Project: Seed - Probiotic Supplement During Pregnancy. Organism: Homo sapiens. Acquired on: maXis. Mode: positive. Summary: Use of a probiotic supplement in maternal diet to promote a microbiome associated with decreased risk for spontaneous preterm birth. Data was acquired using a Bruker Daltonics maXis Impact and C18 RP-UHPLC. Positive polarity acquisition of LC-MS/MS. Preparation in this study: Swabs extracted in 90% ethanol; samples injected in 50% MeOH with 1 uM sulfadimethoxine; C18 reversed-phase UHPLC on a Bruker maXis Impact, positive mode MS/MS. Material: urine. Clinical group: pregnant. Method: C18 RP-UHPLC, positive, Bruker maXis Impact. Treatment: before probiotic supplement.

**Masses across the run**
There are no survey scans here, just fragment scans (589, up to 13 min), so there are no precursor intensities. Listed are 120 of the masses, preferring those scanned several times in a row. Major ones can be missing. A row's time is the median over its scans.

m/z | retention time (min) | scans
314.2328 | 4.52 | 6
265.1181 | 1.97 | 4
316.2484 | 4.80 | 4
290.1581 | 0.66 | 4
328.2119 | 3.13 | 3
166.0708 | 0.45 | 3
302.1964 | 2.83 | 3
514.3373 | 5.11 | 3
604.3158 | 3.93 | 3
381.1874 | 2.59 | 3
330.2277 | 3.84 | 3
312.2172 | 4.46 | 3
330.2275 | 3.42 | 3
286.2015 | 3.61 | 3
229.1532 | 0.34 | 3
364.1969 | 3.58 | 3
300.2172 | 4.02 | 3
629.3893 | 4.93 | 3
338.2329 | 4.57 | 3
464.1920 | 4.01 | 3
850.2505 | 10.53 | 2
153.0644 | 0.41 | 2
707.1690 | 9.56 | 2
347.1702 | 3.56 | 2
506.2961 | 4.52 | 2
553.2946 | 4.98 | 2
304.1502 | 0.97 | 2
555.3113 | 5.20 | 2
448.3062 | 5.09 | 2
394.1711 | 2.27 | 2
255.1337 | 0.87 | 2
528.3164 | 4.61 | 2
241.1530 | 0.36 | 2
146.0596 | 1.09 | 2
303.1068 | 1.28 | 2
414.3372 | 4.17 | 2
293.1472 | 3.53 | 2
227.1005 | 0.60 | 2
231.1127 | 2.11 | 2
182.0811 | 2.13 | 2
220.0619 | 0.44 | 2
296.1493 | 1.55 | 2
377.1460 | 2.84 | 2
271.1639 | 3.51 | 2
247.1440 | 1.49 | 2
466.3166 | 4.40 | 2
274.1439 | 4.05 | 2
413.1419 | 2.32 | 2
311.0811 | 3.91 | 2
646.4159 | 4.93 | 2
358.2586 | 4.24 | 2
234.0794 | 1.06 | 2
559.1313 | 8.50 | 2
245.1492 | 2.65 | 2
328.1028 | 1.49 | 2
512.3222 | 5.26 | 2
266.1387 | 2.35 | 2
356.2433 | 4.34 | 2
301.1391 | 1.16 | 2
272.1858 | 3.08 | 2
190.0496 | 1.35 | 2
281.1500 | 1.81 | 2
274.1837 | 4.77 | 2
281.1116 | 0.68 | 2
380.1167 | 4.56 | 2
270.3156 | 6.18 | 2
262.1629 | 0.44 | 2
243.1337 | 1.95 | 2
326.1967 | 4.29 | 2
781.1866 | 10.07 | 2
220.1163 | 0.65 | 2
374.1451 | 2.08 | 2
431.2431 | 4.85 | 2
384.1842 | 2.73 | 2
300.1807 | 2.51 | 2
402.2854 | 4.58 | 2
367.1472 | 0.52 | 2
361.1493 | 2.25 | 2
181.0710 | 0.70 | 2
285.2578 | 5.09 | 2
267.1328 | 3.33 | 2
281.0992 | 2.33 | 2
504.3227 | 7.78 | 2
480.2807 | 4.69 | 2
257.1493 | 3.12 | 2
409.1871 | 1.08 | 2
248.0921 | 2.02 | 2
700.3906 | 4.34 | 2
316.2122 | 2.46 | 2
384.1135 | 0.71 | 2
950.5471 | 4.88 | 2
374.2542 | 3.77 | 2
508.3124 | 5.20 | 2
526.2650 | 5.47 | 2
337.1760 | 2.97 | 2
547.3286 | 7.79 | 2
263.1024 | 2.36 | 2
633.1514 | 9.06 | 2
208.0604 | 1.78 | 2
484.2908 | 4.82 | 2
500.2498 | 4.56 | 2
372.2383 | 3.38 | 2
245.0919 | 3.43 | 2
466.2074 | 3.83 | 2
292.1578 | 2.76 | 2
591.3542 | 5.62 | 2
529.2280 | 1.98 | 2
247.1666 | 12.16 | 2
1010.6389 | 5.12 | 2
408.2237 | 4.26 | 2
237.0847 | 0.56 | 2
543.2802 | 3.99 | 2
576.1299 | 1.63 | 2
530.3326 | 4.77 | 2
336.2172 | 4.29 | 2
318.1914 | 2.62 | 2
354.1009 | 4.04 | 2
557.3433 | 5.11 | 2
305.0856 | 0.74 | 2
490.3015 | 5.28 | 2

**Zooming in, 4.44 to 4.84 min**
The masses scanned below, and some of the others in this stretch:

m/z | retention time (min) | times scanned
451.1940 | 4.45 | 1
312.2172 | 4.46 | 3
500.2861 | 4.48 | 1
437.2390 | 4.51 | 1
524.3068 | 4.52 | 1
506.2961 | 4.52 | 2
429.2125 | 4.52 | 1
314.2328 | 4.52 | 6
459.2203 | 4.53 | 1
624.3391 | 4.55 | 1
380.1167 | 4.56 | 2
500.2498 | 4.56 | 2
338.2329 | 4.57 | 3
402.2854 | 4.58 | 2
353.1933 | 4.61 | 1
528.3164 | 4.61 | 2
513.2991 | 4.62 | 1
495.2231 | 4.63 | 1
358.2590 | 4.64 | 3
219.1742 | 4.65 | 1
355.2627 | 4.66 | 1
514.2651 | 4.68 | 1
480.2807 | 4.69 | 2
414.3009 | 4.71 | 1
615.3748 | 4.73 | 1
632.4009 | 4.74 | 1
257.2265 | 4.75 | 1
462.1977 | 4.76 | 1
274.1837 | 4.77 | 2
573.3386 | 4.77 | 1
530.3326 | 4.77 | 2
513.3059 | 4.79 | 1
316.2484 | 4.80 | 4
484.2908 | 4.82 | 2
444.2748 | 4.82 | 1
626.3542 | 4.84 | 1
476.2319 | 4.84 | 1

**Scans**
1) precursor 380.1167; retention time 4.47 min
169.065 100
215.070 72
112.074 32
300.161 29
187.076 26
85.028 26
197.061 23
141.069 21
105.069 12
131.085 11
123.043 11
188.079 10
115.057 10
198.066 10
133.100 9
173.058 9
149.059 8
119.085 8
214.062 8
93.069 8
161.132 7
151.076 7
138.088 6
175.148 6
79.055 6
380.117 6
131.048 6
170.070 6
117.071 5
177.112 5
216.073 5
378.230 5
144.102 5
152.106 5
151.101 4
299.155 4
Ion formula C18H22NO6S+; adduct and structure open.
Peaks:
380.117 C18H22NO6S+ precursor
215.070 C13H11O3+
187.076 C12H11O2+
177.112 C8H17O4+
175.148 C13H19+
169.065 C12H9O+
161.132 C12H17+
152.106 C9H14NO+
149.059 C9H9O2+
144.102 C7H14NO2+
141.069 C11H9+
133.100 C10H13+
131.085 C10H11+
131.048 C9H7O+
119.085 C9H11+
115.057 C6H11S+
105.069 C8H9+
93.069 C7H9+
85.028 C4H5O2+
79.055 C6H7+

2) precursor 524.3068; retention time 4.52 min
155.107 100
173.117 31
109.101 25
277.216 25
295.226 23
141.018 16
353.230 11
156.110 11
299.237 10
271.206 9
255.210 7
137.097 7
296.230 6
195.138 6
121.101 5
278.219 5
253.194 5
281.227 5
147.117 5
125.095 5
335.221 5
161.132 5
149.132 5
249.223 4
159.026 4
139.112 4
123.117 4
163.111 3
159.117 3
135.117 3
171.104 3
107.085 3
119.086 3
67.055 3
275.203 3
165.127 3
Ion C24H46NO11+, likely [M+NH4]+ of C24H42O11; structure open. Likely class: Fatty Acyls.
Peaks:
299.237 C21H31O+
295.226 C18H31O3+
281.227 C21H29+
277.216 C18H29O2+
271.206 C19H27O+
255.210 C19H27+
253.194 C19H25+
195.138 C12H19O2+
173.117 C9H17O3+
161.132 C12H17+
155.107 C9H15O2+
149.132 C11H17+
147.117 C11H15+
141.018 C6H5O4+
139.112 C9H15O+
137.097 C9H13O+
125.095 C8H13O+
121.101 C9H13+
109.101 C8H13+

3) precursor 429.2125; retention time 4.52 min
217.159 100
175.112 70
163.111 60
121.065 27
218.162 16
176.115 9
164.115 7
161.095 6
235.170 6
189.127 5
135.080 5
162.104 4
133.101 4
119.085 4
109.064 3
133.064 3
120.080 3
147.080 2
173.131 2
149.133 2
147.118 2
Ion C21H33O9+, likely [M+H]+ of C21H32O9; structure open.
Peaks:
235.170 C15H23O2+
217.159 C15H21O+
189.127 C13H17O+
175.112 C12H15O+
163.111 C11H15O+
135.080 C9H11O+
133.101 C10H13+
121.065 C8H9O+

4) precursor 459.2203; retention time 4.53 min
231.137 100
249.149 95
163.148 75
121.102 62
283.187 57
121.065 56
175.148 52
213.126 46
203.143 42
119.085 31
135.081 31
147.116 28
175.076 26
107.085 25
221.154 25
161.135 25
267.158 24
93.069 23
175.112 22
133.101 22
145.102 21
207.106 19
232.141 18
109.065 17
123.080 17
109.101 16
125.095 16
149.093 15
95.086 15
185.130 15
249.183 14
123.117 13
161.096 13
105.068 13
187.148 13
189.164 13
Tentative composition C20H36NaO10+. A better scan would help confirm this.
Peaks:
283.187 C14H28NaO4+
249.149 C15H21O3+
231.137 C15H19O2+
221.154 C14H21O2+
213.126 C15H17O+
203.143 C14H19O+
189.164 C14H21+
187.148 C14H19+
175.148 C13H19+
175.112 C12H15O+
175.076 C11H11O2+
163.148 C12H19+
161.096 C11H13O+
149.093 C8H14NaO+
147.116 C11H15+
135.081 C9H11O+
133.101 C10H13+
125.095 C8H13O+
123.117 C9H15+
123.080 C8H11O+
121.102 C9H13+
121.065 C8H9O+
119.085 C9H11+
109.101 C8H13+
109.065 C7H9O+
107.085 C8H11+
95.086 C7H11+
93.069 C7H9+

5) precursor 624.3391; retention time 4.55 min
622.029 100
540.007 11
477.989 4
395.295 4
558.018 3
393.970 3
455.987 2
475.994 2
Tentative composition C32H50NO11+. Another ion of the same compound would help confirm this. Some main peaks are unassigned, so the spectrum may be mixed.

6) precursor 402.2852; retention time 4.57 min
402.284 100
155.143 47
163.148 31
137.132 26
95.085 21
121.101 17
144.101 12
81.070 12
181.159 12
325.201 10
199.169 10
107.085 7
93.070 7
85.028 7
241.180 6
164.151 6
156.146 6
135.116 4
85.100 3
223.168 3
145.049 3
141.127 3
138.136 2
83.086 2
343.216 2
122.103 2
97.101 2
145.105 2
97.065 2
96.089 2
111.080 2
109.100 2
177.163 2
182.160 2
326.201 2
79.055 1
Ion C21H40NO6+, likely [M+H]+ of C21H39NO6; structure open.
Peaks:
402.284 C21H40NO6+ precursor
325.201 C18H29O5+
241.180 C14H25O3+
223.168 C14H23O2+
199.169 C12H23O2+
181.159 C12H21O+
163.148 C12H19+
155.143 C10H19O+
145.049 C6H9O4+
144.101 C7H14NO2+
141.127 C9H17O+
137.132 C10H17+
135.116 C10H15+
121.101 C9H13+
107.085 C8H11+
97.101 C7H13+
95.085 C7H11+
93.070 C7H9+
85.100 C6H13+
85.028 C4H5O2+
83.086 C6H11+
81.070 C6H9+

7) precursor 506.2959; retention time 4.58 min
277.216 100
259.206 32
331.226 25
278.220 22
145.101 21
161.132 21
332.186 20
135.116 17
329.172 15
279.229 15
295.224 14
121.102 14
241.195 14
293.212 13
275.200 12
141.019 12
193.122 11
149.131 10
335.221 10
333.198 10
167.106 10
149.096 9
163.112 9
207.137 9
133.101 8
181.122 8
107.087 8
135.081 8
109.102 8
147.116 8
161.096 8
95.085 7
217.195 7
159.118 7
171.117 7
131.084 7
Ion C24H44NO10+, likely [M+NH4]+ of C24H40O10; structure open.
Peaks:
331.226 C21H31O3+
293.212 C21H27N+•
277.216 C18H29O2+
275.200 C18H27O2+
259.206 C18H27O+
241.195 C18H25+
217.195 C16H25+
207.137 C13H19O2+
193.122 C12H17O2+
181.122 C11H17O2+
171.117 C13H15+
167.106 C10H15O2+
161.132 C12H17+
161.096 C11H13O+
149.096 C10H13O+
147.116 C11H15+
145.101 C11H13+
141.019 C6H5O4+
135.116 C10H15+
135.081 C9H11O+
133.101 C10H13+
131.084 C10H11+
121.102 C9H13+
109.102 C8H13+
95.085 C7H11+

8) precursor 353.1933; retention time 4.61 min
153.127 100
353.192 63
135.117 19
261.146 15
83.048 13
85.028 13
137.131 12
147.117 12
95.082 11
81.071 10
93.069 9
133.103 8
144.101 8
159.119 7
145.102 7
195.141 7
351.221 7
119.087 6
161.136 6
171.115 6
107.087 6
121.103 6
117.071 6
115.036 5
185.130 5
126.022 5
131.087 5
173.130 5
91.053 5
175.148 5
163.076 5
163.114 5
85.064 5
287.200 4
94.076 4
Tentative composition C17H30NaO6+.
Peaks:
353.192 C17H30NaO6+ precursor
261.146 C14H22NaO3+
175.148 C13H19+
153.127 C10H17O+
147.117 C11H15+
145.102 C11H13+
135.117 C10H15+
115.036 C3H8NaO3+
93.069 C7H9+
85.064 C5H9O+
85.028 C4H5O2+
83.048 C5H7O+

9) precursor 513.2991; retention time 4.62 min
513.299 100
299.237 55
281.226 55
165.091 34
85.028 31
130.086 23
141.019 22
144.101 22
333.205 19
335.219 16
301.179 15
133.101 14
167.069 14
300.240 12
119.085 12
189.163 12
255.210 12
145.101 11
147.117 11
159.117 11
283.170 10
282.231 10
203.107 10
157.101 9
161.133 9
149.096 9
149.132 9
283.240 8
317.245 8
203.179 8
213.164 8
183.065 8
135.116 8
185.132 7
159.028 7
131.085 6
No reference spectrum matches. Formula candidates: C26H45N2O6S+, score 0.34. Low-mass fragments fit 161.133 C12H17+, 159.117 C12H15+, 157.101 C12H13+, 149.132 C11H17+, 149.096 C10H13O+, 147.117 C11H15+, 145.101 C11H13+, 141.019 C6H5O4+, 135.116 C10H15+, 133.101 C10H13+, 131.085 C10H11+, 130.086 C6H12NO2+, 119.085 C9H11+, 85.028 C4H5O2+.

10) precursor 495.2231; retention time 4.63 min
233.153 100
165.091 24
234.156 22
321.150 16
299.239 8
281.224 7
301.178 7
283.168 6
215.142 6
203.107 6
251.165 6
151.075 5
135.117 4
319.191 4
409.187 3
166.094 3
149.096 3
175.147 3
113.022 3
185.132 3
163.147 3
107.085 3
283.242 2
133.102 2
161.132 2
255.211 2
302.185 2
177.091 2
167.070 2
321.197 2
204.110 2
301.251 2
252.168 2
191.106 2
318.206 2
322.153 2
Tentative composition C25H35O10+. A better scan would help confirm this.
Peaks:
301.178 C19H25O3+
283.168 C19H23O2+
251.165 C15H23O3+
233.153 C15H21O2+
215.142 C15H19O+
203.107 C13H15O2+
165.091 C10H13O2+
151.075 C9H11O2+
135.117 C10H15+

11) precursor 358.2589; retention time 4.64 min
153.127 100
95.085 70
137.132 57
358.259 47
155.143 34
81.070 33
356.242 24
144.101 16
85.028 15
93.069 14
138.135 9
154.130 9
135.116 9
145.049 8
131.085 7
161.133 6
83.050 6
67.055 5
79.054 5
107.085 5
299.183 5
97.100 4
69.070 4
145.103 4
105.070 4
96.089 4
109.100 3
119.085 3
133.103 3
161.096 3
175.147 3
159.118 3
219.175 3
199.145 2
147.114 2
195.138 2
Ion C19H36NO5+, likely [M+H]+ of C19H35NO5; structure open.
Peaks:
358.259 C19H36NO5+ precursor
299.183 C16H27O5+
161.133 C12H17+
155.143 C10H19O+
153.127 C10H17O+
145.049 C6H9O4+
144.101 C7H14NO2+
137.132 C10H17+
135.116 C10H15+
131.085 C10H11+
107.085 C8H11+
105.070 C8H9+
97.100 C7H13+
95.085 C7H11+
93.069 C7H9+
85.028 C4H5O2+
83.050 C5H7O+
81.070 C6H9+
79.054 C6H7+
69.070 C5H9+
67.055 C5H7+

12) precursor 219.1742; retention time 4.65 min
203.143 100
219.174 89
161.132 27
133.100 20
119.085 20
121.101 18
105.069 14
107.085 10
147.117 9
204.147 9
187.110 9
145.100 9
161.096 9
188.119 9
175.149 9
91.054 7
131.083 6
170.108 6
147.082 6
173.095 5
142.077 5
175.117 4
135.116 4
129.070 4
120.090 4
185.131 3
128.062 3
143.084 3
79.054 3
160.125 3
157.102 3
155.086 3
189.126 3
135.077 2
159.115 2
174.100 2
Ion formula C15H23O+; adduct and structure open.
Peaks:
219.174 C15H23O+ precursor
203.143 C14H19O+
175.149 C13H19+
161.132 C12H17+
161.096 C11H13O+
147.117 C11H15+
145.100 C11H13+
135.116 C10H15+
133.100 C10H13+
121.101 C9H13+
119.085 C9H11+
107.085 C8H11+
105.069 C8H9+
91.054 C7H7+

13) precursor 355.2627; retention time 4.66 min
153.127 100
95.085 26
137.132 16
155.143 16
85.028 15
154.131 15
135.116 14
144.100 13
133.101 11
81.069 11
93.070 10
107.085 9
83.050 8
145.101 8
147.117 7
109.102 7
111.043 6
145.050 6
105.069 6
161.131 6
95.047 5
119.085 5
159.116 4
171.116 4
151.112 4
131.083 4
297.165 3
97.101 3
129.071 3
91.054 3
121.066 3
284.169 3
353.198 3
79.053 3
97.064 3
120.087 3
Tentative composition C24H35O2+. Possibly formed in the source.
Peaks:
161.131 C12H17+
159.116 C12H15+
155.143 C10H19O+
153.127 C10H17O+
147.117 C11H15+
145.101 C11H13+
137.132 C10H17+
135.116 C10H15+
133.101 C10H13+
119.085 C9H11+
111.043 C6H7O2+
109.102 C8H13+
107.085 C8H11+
105.069 C8H9+
95.085 C7H11+
93.070 C7H9+
85.028 C4H5O2+
81.069 C6H9+

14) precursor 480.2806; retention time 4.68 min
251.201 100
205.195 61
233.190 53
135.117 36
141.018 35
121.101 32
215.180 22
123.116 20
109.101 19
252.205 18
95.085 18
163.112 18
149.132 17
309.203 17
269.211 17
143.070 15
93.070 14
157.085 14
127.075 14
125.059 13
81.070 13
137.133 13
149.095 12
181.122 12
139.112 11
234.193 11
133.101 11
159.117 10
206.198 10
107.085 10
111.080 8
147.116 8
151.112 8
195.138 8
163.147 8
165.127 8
Ion C22H42NO10+, likely [M+NH4]+ of C22H38O10; structure open.
Peaks:
269.211 C16H29O3+
251.201 C16H27O2+
233.190 C16H25O+
215.180 C16H23+
205.195 C15H25+
195.138 C12H19O2+
181.122 C11H17O2+
165.127 C11H17O+
163.147 C12H19+
163.112 C11H15O+
159.117 C12H15+
157.085 C8H13O3+
151.112 C10H15O+
149.132 C11H17+
149.095 C10H13O+
147.116 C11H15+
143.070 C7H11O3+
141.018 C6H5O4+
139.112 C9H15O+
137.133 C10H17+
135.117 C10H15+
133.101 C10H13+
127.075 C7H11O2+
125.059 C7H9O2+
123.116 C9H15+
121.101 C9H13+
111.080 C7H11O+
109.101 C8H13+
107.085 C8H11+
95.085 C7H11+
93.070 C7H9+
81.070 C6H9+

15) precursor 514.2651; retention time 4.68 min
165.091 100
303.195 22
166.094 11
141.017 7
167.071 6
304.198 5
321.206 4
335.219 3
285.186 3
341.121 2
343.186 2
Ion C25H40NO10+, likely [M+NH4]+ of C25H36O10; structure open. Likely class: Organooxygen compounds.
Peaks:
321.206 C19H29O4+
303.195 C19H27O3+
167.071 C9H11O3+
165.091 C10H13O2+
141.017 C6H5O4+
Possible structures for C25H36O10 [M+NH4]+ (probability):
16% alpha-CMBHC glucuronide, Cc1c(C)c2c(c(C)c1OC1OC(C(=O)O)C(O)C(O)C1O)CCC(C)(CCCC(C)C(=O)O)O2
84% not listed

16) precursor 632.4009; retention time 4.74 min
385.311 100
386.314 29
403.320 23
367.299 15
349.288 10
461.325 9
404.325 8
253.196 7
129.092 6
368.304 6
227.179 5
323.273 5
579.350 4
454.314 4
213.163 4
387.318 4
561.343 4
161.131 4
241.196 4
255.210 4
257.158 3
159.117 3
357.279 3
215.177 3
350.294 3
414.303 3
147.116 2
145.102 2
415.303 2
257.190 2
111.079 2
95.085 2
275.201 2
Ion C32H58NO11+, likely [M+NH4]+ of C32H54O11; structure open. Some main peaks are unassigned, so the spectrum may be mixed.

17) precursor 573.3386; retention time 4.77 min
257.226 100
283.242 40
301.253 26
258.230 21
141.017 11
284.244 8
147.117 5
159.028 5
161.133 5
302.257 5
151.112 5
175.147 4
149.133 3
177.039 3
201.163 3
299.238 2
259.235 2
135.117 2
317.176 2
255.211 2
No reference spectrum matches. Formula candidates: C28H49N2O10+, score 0.32. Low-mass fragments fit 161.133 C12H17+.

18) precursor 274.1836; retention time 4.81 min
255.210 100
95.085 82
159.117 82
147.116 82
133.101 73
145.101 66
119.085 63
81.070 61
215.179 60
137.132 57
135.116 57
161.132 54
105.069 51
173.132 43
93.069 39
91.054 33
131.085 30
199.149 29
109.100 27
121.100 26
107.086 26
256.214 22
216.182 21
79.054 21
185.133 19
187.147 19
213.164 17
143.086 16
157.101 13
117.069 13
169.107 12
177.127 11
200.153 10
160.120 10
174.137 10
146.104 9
Tentative composition C14H28NO2S+. A better scan would help confirm this.
Peaks:
187.147 C14H19+
177.127 C12H17O+
173.132 C13H17+
161.132 C12H17+
159.117 C12H15+
147.116 C11H15+
145.101 C11H13+
143.086 C11H11+
137.132 C10H17+
135.116 C10H15+
133.101 C10H13+
131.085 C10H11+
121.100 C9H13+
119.085 C9H11+
107.086 C8H11+
105.069 C8H9+
95.085 C7H11+
93.069 C7H9+
91.054 C7H7+
81.070 C6H9+
79.054 C6H7+

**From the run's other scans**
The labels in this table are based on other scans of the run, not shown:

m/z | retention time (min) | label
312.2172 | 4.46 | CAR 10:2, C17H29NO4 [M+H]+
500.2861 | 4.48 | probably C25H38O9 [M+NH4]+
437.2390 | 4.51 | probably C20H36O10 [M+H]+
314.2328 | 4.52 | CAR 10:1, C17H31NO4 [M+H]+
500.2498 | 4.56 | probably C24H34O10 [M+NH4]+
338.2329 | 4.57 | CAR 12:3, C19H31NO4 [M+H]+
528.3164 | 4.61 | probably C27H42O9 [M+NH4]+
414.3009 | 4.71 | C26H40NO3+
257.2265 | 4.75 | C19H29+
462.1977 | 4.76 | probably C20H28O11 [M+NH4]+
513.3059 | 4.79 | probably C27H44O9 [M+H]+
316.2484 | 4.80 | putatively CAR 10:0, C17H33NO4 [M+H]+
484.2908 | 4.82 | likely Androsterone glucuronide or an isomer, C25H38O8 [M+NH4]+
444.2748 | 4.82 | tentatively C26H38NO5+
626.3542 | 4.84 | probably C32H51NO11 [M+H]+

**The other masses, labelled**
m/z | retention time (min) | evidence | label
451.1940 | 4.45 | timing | probably [M+Na]+ of the molecule that gives 429.2125 (C21H32O9)
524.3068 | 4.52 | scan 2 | probably C24H42O11 [M+NH4]+
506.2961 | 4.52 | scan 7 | probably C24H40O10 [M+NH4]+
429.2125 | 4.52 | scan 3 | probably C21H32O9 [M+H]+
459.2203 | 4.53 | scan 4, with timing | probably [M+Na]+ of the molecule that gives 437.2390 (C20H36O10)
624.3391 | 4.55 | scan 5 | tentatively C32H50NO11+ (the spectrum may be mixed)
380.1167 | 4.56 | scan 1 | C18H22NO6S+
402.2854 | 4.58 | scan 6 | probably C21H39NO6 [M+H]+
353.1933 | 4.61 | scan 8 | tentatively C17H30NaO6+
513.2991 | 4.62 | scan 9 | unknown
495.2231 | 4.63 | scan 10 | tentatively C25H35O10+
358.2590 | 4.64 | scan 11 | probably C19H35NO5 [M+H]+
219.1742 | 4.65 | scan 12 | C15H23O+
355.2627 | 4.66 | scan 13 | tentatively C24H35O2+
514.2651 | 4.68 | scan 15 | probably C25H36O10 [M+NH4]+
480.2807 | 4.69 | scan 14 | probably C22H38O10 [M+NH4]+
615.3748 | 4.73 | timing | probably [M+H]+ of the molecule that gives 632.4009 (C32H54O11)
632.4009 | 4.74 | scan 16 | probably C32H54O11 [M+NH4]+ (the spectrum may be mixed)
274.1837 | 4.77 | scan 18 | tentatively C14H28NO2S+
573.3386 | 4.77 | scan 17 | unknown
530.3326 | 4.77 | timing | probably [M+NH4]+ of the molecule that gives 513.3059 (C27H44O9)
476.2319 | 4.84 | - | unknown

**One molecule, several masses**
- At 4.51 min, 2 masses probably come from one molecule, C20H36O10: 437.2390 [M+H]+ and 459.2203 [M+Na]+.
- At 4.52 min, 2 masses probably come from one molecule, C21H32O9: 429.2125 [M+H]+ and 451.1940 [M+Na]+.
- At 4.74 min, 2 masses probably come from one molecule, C32H54O11: 632.4009 [M+NH4]+ and 615.3748 [M+H]+.
- At 4.79 min, 2 masses probably come from one molecule, C27H44O9: 513.3059 [M+H]+ and 530.3326 [M+NH4]+.